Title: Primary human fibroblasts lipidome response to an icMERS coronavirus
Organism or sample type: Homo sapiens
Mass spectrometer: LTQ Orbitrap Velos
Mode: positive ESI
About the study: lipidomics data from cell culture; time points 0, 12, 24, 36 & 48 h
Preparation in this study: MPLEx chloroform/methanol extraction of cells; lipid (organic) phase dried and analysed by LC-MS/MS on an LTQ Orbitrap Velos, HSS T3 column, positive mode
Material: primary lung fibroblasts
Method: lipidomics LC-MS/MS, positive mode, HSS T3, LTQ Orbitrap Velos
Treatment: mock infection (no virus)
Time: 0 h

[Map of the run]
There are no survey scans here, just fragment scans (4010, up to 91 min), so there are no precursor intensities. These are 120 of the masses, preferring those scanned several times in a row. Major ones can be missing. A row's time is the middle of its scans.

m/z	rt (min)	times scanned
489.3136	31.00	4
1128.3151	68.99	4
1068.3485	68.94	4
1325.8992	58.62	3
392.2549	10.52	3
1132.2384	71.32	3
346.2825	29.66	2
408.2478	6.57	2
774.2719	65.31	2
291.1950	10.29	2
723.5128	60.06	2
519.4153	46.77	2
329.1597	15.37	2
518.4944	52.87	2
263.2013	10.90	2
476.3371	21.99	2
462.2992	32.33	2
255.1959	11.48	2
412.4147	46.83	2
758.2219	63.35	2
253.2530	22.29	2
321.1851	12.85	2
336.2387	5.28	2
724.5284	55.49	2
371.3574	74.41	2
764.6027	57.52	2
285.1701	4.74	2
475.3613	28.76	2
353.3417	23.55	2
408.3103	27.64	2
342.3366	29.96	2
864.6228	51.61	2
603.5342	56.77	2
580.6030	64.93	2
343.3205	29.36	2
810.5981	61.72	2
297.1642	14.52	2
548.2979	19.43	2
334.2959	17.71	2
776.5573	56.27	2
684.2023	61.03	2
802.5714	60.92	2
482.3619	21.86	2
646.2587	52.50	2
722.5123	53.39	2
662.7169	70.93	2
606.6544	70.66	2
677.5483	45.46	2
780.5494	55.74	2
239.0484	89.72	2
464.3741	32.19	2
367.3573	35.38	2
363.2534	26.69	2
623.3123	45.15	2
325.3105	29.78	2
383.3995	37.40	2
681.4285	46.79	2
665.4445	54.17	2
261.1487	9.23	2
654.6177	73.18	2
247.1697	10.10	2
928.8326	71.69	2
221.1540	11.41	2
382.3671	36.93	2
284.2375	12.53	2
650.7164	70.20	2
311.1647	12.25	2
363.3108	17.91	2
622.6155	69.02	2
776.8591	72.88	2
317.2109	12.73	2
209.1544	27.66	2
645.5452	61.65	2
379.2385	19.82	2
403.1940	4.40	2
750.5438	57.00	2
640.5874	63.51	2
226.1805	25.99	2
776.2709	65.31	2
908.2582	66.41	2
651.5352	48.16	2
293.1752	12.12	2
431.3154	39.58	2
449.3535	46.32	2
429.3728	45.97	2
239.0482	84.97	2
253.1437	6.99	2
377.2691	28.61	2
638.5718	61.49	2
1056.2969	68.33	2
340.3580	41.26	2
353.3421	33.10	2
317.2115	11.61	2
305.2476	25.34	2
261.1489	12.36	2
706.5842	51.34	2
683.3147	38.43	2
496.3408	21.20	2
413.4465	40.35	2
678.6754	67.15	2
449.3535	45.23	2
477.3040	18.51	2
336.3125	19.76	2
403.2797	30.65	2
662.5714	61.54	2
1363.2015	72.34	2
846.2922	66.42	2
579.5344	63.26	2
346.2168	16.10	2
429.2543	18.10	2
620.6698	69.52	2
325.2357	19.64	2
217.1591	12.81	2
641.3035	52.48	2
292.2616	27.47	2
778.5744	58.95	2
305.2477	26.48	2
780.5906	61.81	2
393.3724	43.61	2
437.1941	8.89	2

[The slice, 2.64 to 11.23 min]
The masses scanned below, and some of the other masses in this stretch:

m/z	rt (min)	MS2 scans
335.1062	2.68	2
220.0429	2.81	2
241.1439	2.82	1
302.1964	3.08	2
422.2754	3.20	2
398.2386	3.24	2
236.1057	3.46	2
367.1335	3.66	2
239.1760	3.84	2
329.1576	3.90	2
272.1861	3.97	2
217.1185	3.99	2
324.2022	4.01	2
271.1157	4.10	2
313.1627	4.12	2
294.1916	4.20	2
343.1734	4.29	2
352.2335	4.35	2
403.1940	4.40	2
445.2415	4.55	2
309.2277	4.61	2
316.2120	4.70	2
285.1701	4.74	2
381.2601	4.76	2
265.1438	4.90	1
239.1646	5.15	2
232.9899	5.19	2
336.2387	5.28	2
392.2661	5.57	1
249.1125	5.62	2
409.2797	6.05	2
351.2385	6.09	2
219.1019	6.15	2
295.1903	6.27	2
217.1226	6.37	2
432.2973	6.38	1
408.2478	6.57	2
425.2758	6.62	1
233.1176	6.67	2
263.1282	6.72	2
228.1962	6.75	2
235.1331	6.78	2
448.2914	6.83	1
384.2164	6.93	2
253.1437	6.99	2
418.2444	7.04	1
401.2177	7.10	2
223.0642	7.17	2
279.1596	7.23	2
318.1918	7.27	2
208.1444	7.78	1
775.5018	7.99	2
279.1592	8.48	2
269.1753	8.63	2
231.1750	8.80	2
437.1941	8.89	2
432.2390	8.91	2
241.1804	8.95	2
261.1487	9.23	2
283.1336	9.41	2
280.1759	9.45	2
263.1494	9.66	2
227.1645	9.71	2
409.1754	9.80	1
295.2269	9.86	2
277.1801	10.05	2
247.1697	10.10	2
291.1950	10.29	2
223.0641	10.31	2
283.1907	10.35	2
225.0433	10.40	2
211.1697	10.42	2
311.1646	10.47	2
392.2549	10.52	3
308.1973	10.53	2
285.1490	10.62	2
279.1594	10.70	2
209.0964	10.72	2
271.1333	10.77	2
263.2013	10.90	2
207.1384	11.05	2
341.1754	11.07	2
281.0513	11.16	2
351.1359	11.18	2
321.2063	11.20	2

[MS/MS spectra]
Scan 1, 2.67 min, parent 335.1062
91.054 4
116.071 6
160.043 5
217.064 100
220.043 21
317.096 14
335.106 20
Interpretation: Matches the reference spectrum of Penicillin G. Formula C16H18N2O4S, ion [M+H]+, structure CC1(C)SC2C(N=C(O)Cc3ccccc3)C(=O)N2C1C(=O)O.
Assigned peaks: 335.106: C16H19N2O4S+ (precursor) | 317.096: C16H17N2O3S+ loss of H2O | 220.043: C11H10NO2S+ | 217.064: C8H13N2O3S+ | 160.043: C6H10NO2S+ | 116.071: C5H10NO2+ | 91.054: C7H7+ benzyl/tropylium

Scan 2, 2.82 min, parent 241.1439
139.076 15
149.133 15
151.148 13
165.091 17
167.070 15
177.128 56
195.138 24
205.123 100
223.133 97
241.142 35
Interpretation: Ion C13H21O4+, likely [M+H]+ of C13H20O4; structure open.
Assigned peaks: 241.142: C13H21O4+ (precursor) | 223.133: C13H19O3+ loss of H2O | 205.123: C13H17O2+ loss of 2 H2O | 195.138: C12H19O2+ loss of CH2O2 | 177.128: C12H17O+ loss of CH2O2 + H2O | 167.070: C9H11O3+ loss of C4H10O | 165.091: C10H13O2+ loss of C3H8O2 | 151.148: C11H19+ loss of C2H2O4 | 149.133: C11H17+ loss of C2H4O4 | 139.076: C8H11O2+

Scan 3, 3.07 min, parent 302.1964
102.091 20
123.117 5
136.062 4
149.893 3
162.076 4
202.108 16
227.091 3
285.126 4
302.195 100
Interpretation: Ion C15H28NO5+, likely [M+H]+ of C15H27NO5; structure open.
Assigned peaks: 302.195: C15H28NO5+ (precursor) | 202.108: C9H16NO4+ | 162.076: C6H12NO4+ | 123.117: C9H15+ | 102.091: C5H12NO+

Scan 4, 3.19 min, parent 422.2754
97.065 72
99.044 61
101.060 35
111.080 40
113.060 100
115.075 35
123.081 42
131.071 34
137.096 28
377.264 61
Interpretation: Ion C20H40NO8+, likely [M+NH4]+ of C20H36O8; structure open.
Assigned peaks: 137.096: C9H13O+ | 131.071: C6H11O3+ | 123.081: C8H11O+ | 115.075: C6H11O2+ | 113.060: C6H9O2+ | 111.080: C7H11O+ | 101.060: C5H9O2+ | 99.044: C5H7O2+ | 97.065: C6H9O+

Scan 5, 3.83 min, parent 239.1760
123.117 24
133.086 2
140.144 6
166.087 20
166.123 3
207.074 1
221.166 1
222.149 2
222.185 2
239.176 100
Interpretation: Tentative composition C13H23N2O2+.
Assigned peaks: 239.176: C13H23N2O2+ (precursor) | 222.149: C13H20NO2+ loss of NH3 | 221.166: C13H21N2O+ loss of H2O | 166.123: C10H16NO+ loss of C3H7NO | 166.087: C9H12NO2+ loss of C4H11N | 140.144: C9H18N+ loss of C4H5NO2 | 123.117: C9H15+
Possible structures for C13H22N2O2 [M+H]+ (probability): 1-(2,2,6,6-tetramethylpiperidin-4-yl)pyrrolidine-2,5-dione, CC1(C)CC(N2C(=O)CCC2=O)CC(C)(C)N1: 18% | 1-(2,2,6,6-tetramethylpiperidin-4-yl)pyrrolidine-2,4-dione, CC1(C)CC(N2CC(=O)CC2=O)CC(C)(C)N1: 4% | something else: 78%

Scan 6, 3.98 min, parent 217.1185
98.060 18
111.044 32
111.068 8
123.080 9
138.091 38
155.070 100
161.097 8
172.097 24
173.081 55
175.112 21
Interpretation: Tentative composition C9H17N2O4+.
Assigned peaks: 173.081: C8H13O4+ loss of CH4N2 | 172.097: C8H14NO3+ loss of CH3NO | 155.070: C8H11O3+ loss of CH6N2O | 138.091: C8H12NO+ loss of CH5NO3 | 123.080: C8H11O+ loss of CH6N2O3 | 111.044: C6H7O2+ | 98.060: C5H8NO+

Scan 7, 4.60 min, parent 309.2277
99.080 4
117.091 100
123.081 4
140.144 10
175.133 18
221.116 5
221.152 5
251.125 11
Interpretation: Ion C15H33O6+, likely [M+H]+ of C15H32O6; structure open.
Assigned peaks: 221.152: C14H21O2+ | 175.133: C9H19O3+ | 123.081: C8H11O+ | 117.091: C6H13O2+ | 99.080: C6H11O+
Possible structures for C15H32O6 [M+H]+ (probability): PPG (5), CC(O)COC(C)COC(C)COC(C)COC(C)CO: 19% | OCCCOCCCOCCCOCCCOCCCO: 10% | CC(O)COCC(C)OC(C)COCC(C)OC(C)CO: 8% | CC(O)COC(C)COCC(C)OCC(C)OCC(C)O: 5% | CC(O)COCC(C)OCC(C)OCC(C)OCC(C)O (in silico): 3% | something else: 55%

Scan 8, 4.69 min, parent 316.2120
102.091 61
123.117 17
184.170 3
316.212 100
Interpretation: Ion C16H30NO5+, likely [M+H]+ of C16H29NO5; structure open.
Assigned peaks: 316.212: C16H30NO5+ (precursor) | 184.170: C11H22NO+ | 123.117: C9H15+ | 102.091: C5H12NO+
Possible structures for C16H29NO5 [M+H]+ (probability): COC(=O)CCC(=O)OCCN1C(C)(C)CC(O)CC1(C)C: 11% | CC1(C)CC(OC(=O)CCCC(=O)O)CC(C)(C)N1CCO (in silico): 3% | COC(=O)CCC(=O)OC1CC(C)(C)N(CCO)C(C)(C)C1 (in silico): 3% | something else: 83%

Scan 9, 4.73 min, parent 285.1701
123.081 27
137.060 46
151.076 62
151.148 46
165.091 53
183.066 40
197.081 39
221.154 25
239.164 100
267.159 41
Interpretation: Ion C15H25O5+, likely [M+H]+ of C15H24O5; structure open.
Assigned peaks: 267.159: C15H23O4+ loss of H2O | 239.164: C14H23O3+ loss of CH2O2 | 221.154: C14H21O2+ loss of CH2O2 + H2O | 197.081: C10H13O4+ loss of C5H12O | 183.066: C9H11O4+ | 165.091: C10H13O2+ | 151.148: C11H19+ | 151.076: C9H11O2+ | 137.060: C8H9O2+ | 123.081: C8H11O+

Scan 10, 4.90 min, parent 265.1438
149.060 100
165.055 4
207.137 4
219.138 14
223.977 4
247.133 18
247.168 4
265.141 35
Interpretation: Ion formula C15H21O4+; adduct and structure open.
Assigned peaks: 265.141: C15H21O4+ (precursor) | 247.133: C15H19O3+ loss of H2O | 219.138: C14H19O2+ loss of CH2O2 | 207.137: C13H19O2+ loss of C2H2O2 | 165.055: C9H9O3+ | 149.060: C9H9O2+

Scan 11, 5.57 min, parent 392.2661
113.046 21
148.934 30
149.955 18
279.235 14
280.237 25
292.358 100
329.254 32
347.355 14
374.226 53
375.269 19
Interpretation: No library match. Formula: undetermined.

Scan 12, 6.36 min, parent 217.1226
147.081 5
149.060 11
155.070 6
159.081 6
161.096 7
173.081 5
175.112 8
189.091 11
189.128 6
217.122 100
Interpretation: Ion formula C14H17O2+; adduct and structure open.
Assigned peaks: 217.122: C14H17O2+ (precursor) | 189.128: C13H17O+ loss of CO | 189.091: C12H13O2+ loss of C2H4 | 175.112: C12H15O+ loss of C2H2O | 161.096: C11H13O+ loss of C3H4O | 159.081: C11H11O+ loss of C3H6O | 149.060: C9H9O2+ loss of C5H8 | 147.081: C10H11O+ loss of C4H6O

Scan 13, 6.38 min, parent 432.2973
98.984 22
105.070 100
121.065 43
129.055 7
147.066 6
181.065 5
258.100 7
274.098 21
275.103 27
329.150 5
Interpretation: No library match. Formula: undetermined. Low-mass fragments fit 129.055 C6H9O3+, 105.070 C8H9+.

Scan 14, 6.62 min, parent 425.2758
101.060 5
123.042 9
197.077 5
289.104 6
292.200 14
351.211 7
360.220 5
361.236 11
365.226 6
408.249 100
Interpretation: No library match. Candidate ion formulas, none certain: C21H37N4O5+, score 0.59. Assuming C21H37N4O5+: assigned product ions: 408.249 C21H34N3O5+, 101.060 C5H9O2+. Neutral losses: NH3 to 408.249.

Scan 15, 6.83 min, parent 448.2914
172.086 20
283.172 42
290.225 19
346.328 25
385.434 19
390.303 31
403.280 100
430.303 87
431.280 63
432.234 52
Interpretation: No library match. Formula: undetermined. Low-mass fragments fit 172.086 C10H10N3+.

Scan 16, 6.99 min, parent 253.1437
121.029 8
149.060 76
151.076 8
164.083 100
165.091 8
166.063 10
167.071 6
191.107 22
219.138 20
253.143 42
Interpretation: Ion C14H21O4+, likely [M+H]+ of C14H20O4; structure open.
Assigned peaks: 253.143: C14H21O4+ (precursor) | 191.107: C12H15O2+ loss of C2H6O2 | 167.071: C9H11O3+ loss of C5H10O | 165.091: C10H13O2+ loss of C4H8O2 | 164.083: C10H12O2+• | 151.076: C9H11O2+ | 149.060: C9H9O2+ | 121.029: C7H5O2+

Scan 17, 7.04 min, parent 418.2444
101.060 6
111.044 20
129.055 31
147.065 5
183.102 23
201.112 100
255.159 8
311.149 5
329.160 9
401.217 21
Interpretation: [M+NH4]+ of C20H32O8. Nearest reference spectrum (AA-BD)2 cylic, O=C1CCCCC(=O)OCCCCOC(=O)CCCCC(=O)OCCCCO1; the fit is partial, so an isomer is as likely.
Assigned peaks: 401.217: C20H33O8+ loss of NH3 | 255.159: C14H23O4+ | 201.112: C10H17O4+ | 183.102: C10H15O3+ | 147.065: C6H11O4+ | 129.055: C6H9O3+ | 111.044: C6H7O2+ | 101.060: C5H9O2+

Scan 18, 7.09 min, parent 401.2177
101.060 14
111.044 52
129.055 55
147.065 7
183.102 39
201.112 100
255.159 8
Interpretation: Comes out with scan 17, and together they fit one molecule, C20H32O8, as [M+NH4]+ there and [M+H]+ here. That would make the ion C20H33O8+.
Assigned peaks: 255.159: C14H23O4+ | 201.112: C10H17O4+ | 183.102: C10H15O3+ | 147.065: C6H11O4+ | 129.055: C6H9O3+ | 111.044: C6H7O2+ | 101.060: C5H9O2+

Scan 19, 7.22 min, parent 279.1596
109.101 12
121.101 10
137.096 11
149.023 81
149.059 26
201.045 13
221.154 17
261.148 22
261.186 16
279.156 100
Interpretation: Ion C16H23O4+, likely [M+H]+ of C16H22O4; structure open.
Assigned peaks: 279.156: C16H23O4+ (precursor) | 261.148: C16H21O3+ loss of H2O | 221.154: C14H21O2+ loss of C2H2O2 | 149.059: C9H9O2+ | 149.023: C8H5O3+ | 137.096: C9H13O+ | 121.101: C9H13+ | 109.101: C8H13+
Possible structures for C16H22O4 [M+H]+ (probability): Dibutyl phthalate, CCCCOC(=O)c1ccccc1C(=O)OCCCC: 15% | something else: 85%

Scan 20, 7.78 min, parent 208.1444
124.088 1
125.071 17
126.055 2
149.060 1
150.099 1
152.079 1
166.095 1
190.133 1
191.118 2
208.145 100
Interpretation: Ion C11H18N3O+, likely [M+H]+ of C11H17N3O; structure open.
Assigned peaks: 208.145: C11H18N3O+ (precursor) | 191.118: C11H15N2O+ loss of NH3 | 190.133: C11H16N3+ loss of H2O | 125.071: C6H9N2O+ loss of C5H9N | 124.088: C6H10N3+ loss of C5H8O

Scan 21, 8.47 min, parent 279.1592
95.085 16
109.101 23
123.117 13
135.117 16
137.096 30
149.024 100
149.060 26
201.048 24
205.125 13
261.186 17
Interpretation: Ion C16H23O4+, likely [M+H]+ of C16H22O4; structure open.
Assigned peaks: 149.060: C9H9O2+ | 149.024: C8H5O3+ | 137.096: C9H13O+ | 135.117: C10H15+ | 123.117: C9H15+ | 109.101: C8H13+ | 95.085: C7H11+

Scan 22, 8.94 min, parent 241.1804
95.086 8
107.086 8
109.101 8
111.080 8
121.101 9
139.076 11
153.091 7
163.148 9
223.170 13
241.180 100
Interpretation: Ion formula C14H25O3+; adduct and structure open.
Assigned peaks: 241.180: C14H25O3+ (precursor) | 223.170: C14H23O2+ loss of H2O | 163.148: C12H19+ loss of C2H6O3 | 153.091: C9H13O2+ loss of C5H12O | 139.076: C8H11O2+ | 121.101: C9H13+ | 111.080: C7H11O+ | 109.101: C8H13+ | 107.086: C8H11+ | 95.086: C7H11+

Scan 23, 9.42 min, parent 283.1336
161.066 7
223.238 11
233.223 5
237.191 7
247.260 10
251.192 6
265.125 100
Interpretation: Ion formula C18H19O3+; adduct and structure open. A better scan would help confirm this.

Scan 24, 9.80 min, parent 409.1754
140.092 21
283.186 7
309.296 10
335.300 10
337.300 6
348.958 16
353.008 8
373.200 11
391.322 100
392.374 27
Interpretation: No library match. Formula: undetermined. Neutral losses: HCl to 373.200. Low-mass fragments fit 140.092 C5H10N5+.

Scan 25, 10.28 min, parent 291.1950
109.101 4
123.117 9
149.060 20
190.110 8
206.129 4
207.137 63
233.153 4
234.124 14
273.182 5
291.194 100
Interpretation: The ion is best explained as C18H27O3+.
Assigned peaks: 291.194: C18H27O3+ (precursor) | 234.124: C14H18O3+• | 233.153: C15H21O2+ loss of C3H6O | 207.137: C13H19O2+ loss of C5H8O | 149.060: C9H9O2+ | 123.117: C9H15+ | 109.101: C8H13+

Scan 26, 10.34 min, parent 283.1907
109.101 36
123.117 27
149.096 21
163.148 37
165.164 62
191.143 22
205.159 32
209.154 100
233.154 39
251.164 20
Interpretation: Ion C16H27O4+, likely [M+H]+ of C16H26O4; structure open.
Assigned peaks: 251.164: C15H23O3+ loss of CH4O | 233.154: C15H21O2+ | 209.154: C13H21O2+ loss of C3H6O2 | 205.159: C14H21O+ loss of C2H6O3 | 191.143: C13H19O+ loss of C3H8O3 | 165.164: C12H21+ | 163.148: C12H19+ | 149.096: C10H13O+ | 123.117: C9H15+ | 109.101: C8H13+

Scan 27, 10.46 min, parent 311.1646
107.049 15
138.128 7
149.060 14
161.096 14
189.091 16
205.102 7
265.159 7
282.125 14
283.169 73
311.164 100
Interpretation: Ion formula C20H23O3+; adduct and structure open.
Assigned peaks: 311.164: C20H23O3+ (precursor) | 283.169: C19H23O2+ loss of CO | 282.125: C18H18O3+• | 265.159: C19H21O+ loss of CH2O2 | 205.102: C16H13+ | 189.091: C12H13O2+ | 161.096: C11H13O+ | 149.060: C9H9O2+ | 107.049: C7H7O+

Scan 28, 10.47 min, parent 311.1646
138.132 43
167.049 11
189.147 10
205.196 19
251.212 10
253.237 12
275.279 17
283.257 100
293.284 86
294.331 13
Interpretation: Ion formula C20H23O3+; adduct and structure open. A better scan would help confirm this. Some main peaks are unassigned, so the spectrum may be mixed.

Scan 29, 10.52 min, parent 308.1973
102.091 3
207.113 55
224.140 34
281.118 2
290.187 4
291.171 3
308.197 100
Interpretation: Ion formula C16H26N3O3+; adduct and structure open.
Assigned peaks: 308.197: C16H26N3O3+ (precursor) | 291.171: C16H23N2O3+ loss of NH3 | 290.187: C16H24N3O2+ loss of H2O | 224.140: C11H18N3O2+ loss of C5H8O | 207.113: C11H15N2O2+ | 102.091: C5H12NO+

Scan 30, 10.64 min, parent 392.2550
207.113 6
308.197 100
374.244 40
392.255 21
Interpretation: Ion C21H34N3O4+, likely [M+H]+ of C21H33N3O4; structure open.
Assigned peaks: 392.255: C21H34N3O4+ (precursor) | 374.244: C21H32N3O3+ loss of H2O | 308.197: C16H26N3O3+ loss of C5H8O | 207.113: C11H15N2O2+
Possible structures for C21H33N3O4 [M+H]+ (probability): CC(C)(C)C(=O)Nc1cc(NC(=O)C(C)(C)C)c(O)c(NC(=O)C(C)(C)C)c1 (in silico): 4% | CC(C)CC(=O)Nc1cc(NC(=O)CC(C)C)c(O)c(NC(=O)CC(C)C)c1 (in silico): 4% | CCCCC(=O)Nc1cc(NC(=O)CCCC)c(O)c(NC(=O)CCCC)c1 (in silico): 3% | something else: 89%

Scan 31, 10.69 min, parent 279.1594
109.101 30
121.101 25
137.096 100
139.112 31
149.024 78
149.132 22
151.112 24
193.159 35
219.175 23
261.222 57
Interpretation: Ion C16H23O4+, likely [M+H]+ of C16H22O4; structure open.
Assigned peaks: 193.159: C13H21O+ loss of C3H2O3 | 151.112: C10H15O+ | 149.132: C11H17+ | 149.024: C8H5O3+ | 139.112: C9H15O+ | 137.096: C9H13O+ | 121.101: C9H13+ | 109.101: C8H13+

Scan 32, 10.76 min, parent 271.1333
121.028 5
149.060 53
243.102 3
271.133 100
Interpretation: Ion formula C17H19O3+; adduct and structure open.
Assigned peaks: 271.133: C17H19O3+ (precursor) | 243.102: C15H15O3+ loss of C2H4 | 149.060: C9H9O2+ | 121.028: C7H5O2+

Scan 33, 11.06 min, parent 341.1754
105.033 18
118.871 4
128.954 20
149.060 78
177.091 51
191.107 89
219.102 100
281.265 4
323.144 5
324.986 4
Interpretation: Ion C21H25O4+, likely [M+H]+ of C21H24O4; structure open.
Assigned peaks: 219.102: C13H15O3+ | 191.107: C12H15O2+ | 177.091: C11H13O2+ | 149.060: C9H9O2+ | 105.033: C7H5O+
Possible structures for C21H24O4 [M+H]+ (probability): 1,5-bis(4-ethoxyphenyl)pentane-1,5-dione, CCOc1ccc(C(=O)CCCC(=O)c2ccc(OCC)cc2)cc1: 50% | 1,5-bis(4-hydroxy-3,5-dimethylphenyl)pentane-1,5-dione, Cc1cc(C(=O)CCCC(=O)c2cc(C)c(O)c(C)c2)cc(C)c1O: 6% | something else: 44%

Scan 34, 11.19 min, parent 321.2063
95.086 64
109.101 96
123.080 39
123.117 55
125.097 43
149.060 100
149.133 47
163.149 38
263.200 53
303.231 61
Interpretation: Ion formula C19H29O4+; adduct and structure open.
Assigned peaks: 263.200: C17H27O2+ loss of C2H2O2 | 149.133: C11H17+ | 149.060: C9H9O2+ | 125.097: C8H13O+ | 123.117: C9H15+ | 123.080: C8H11O+ | 109.101: C8H13+ | 95.086: C7H11+

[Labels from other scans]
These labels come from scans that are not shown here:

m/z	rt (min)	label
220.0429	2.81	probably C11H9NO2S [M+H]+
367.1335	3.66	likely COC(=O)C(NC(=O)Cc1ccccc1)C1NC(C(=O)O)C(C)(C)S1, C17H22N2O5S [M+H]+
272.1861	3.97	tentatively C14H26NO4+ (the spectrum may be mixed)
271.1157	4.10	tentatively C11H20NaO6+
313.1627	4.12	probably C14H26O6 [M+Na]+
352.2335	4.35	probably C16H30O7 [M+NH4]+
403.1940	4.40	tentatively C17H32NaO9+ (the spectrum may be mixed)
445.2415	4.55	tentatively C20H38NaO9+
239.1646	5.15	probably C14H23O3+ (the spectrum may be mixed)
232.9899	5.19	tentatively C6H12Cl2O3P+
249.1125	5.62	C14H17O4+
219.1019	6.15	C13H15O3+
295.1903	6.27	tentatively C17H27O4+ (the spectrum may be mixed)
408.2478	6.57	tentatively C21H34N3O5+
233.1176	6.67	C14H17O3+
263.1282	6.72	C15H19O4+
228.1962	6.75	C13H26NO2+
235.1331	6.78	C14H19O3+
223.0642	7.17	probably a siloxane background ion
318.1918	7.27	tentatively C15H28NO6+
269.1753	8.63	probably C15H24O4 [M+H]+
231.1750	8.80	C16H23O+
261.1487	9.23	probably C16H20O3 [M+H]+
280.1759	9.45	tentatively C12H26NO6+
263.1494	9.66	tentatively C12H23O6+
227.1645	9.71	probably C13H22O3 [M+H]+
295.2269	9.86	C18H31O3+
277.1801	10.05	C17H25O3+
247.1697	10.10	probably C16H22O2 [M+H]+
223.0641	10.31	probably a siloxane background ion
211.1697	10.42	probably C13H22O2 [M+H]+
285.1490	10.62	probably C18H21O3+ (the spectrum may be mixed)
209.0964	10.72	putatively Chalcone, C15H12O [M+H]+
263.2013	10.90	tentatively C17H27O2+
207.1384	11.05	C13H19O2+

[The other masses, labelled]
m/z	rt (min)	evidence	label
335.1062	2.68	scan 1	putatively Penicillin G, C16H18N2O4S [M+H]+
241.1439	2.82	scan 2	probably C13H20O4 [M+H]+
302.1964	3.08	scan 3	probably C15H27NO5 [M+H]+
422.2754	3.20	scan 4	probably C20H36O8 [M+NH4]+
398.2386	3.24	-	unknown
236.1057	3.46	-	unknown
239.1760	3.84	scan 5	tentatively C13H23N2O2+
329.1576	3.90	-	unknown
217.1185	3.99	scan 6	tentatively C9H17N2O4+
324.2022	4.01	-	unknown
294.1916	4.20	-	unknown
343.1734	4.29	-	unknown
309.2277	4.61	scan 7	probably C15H32O6 [M+H]+
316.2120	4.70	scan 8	probably C16H29NO5 [M+H]+
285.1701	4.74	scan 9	probably C15H24O5 [M+H]+
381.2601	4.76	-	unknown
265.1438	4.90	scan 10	C15H21O4+
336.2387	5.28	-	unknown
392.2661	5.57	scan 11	unknown
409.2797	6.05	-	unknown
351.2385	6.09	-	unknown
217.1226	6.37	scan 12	C14H17O2+
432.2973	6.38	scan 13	unknown
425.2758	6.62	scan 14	unknown
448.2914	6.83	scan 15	unknown
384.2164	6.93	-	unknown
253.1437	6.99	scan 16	probably C14H20O4 [M+H]+
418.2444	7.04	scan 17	tentatively (AA-BD)2 cylic or an isomer, C20H32O8 [M+NH4]+, usually a lab contaminant
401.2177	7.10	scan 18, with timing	probably [M+H]+ of the molecule that gives 418.2444 (tentatively (AA-BD)2 cylic or an isomer), usually a lab contaminant
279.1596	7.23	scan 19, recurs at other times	probably C16H22O4 [M+H]+ (perhaps background, or a peak's tail)
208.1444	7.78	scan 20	probably C11H17N3O [M+H]+
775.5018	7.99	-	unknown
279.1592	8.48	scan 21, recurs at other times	probably C16H22O4 [M+H]+ (perhaps background, or a peak's tail)
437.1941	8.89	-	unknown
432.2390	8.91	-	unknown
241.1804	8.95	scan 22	C14H25O3+
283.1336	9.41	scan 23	probably C18H19O3+
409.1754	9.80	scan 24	unknown
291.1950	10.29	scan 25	C18H27O3+
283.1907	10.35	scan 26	probably C16H26O4 [M+H]+
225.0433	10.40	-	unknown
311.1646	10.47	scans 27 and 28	C20H23O3+
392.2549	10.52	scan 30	probably C21H33N3O4 [M+H]+
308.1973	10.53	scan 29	C16H26N3O3+
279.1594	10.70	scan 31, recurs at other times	probably C16H22O4 [M+H]+ (perhaps background, or a peak's tail)
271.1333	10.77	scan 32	C17H19O3+
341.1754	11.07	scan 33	probably C21H24O4 [M+H]+
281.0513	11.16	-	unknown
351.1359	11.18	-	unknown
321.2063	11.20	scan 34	C19H29O4+

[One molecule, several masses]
- At 7.04 min, 2 masses probably come from one molecule, tentatively (AA-BD)2 cylic or an isomer (C20H32O8), usually a lab contaminant: 418.2444 [M+NH4]+ and 401.2177 [M+H]+.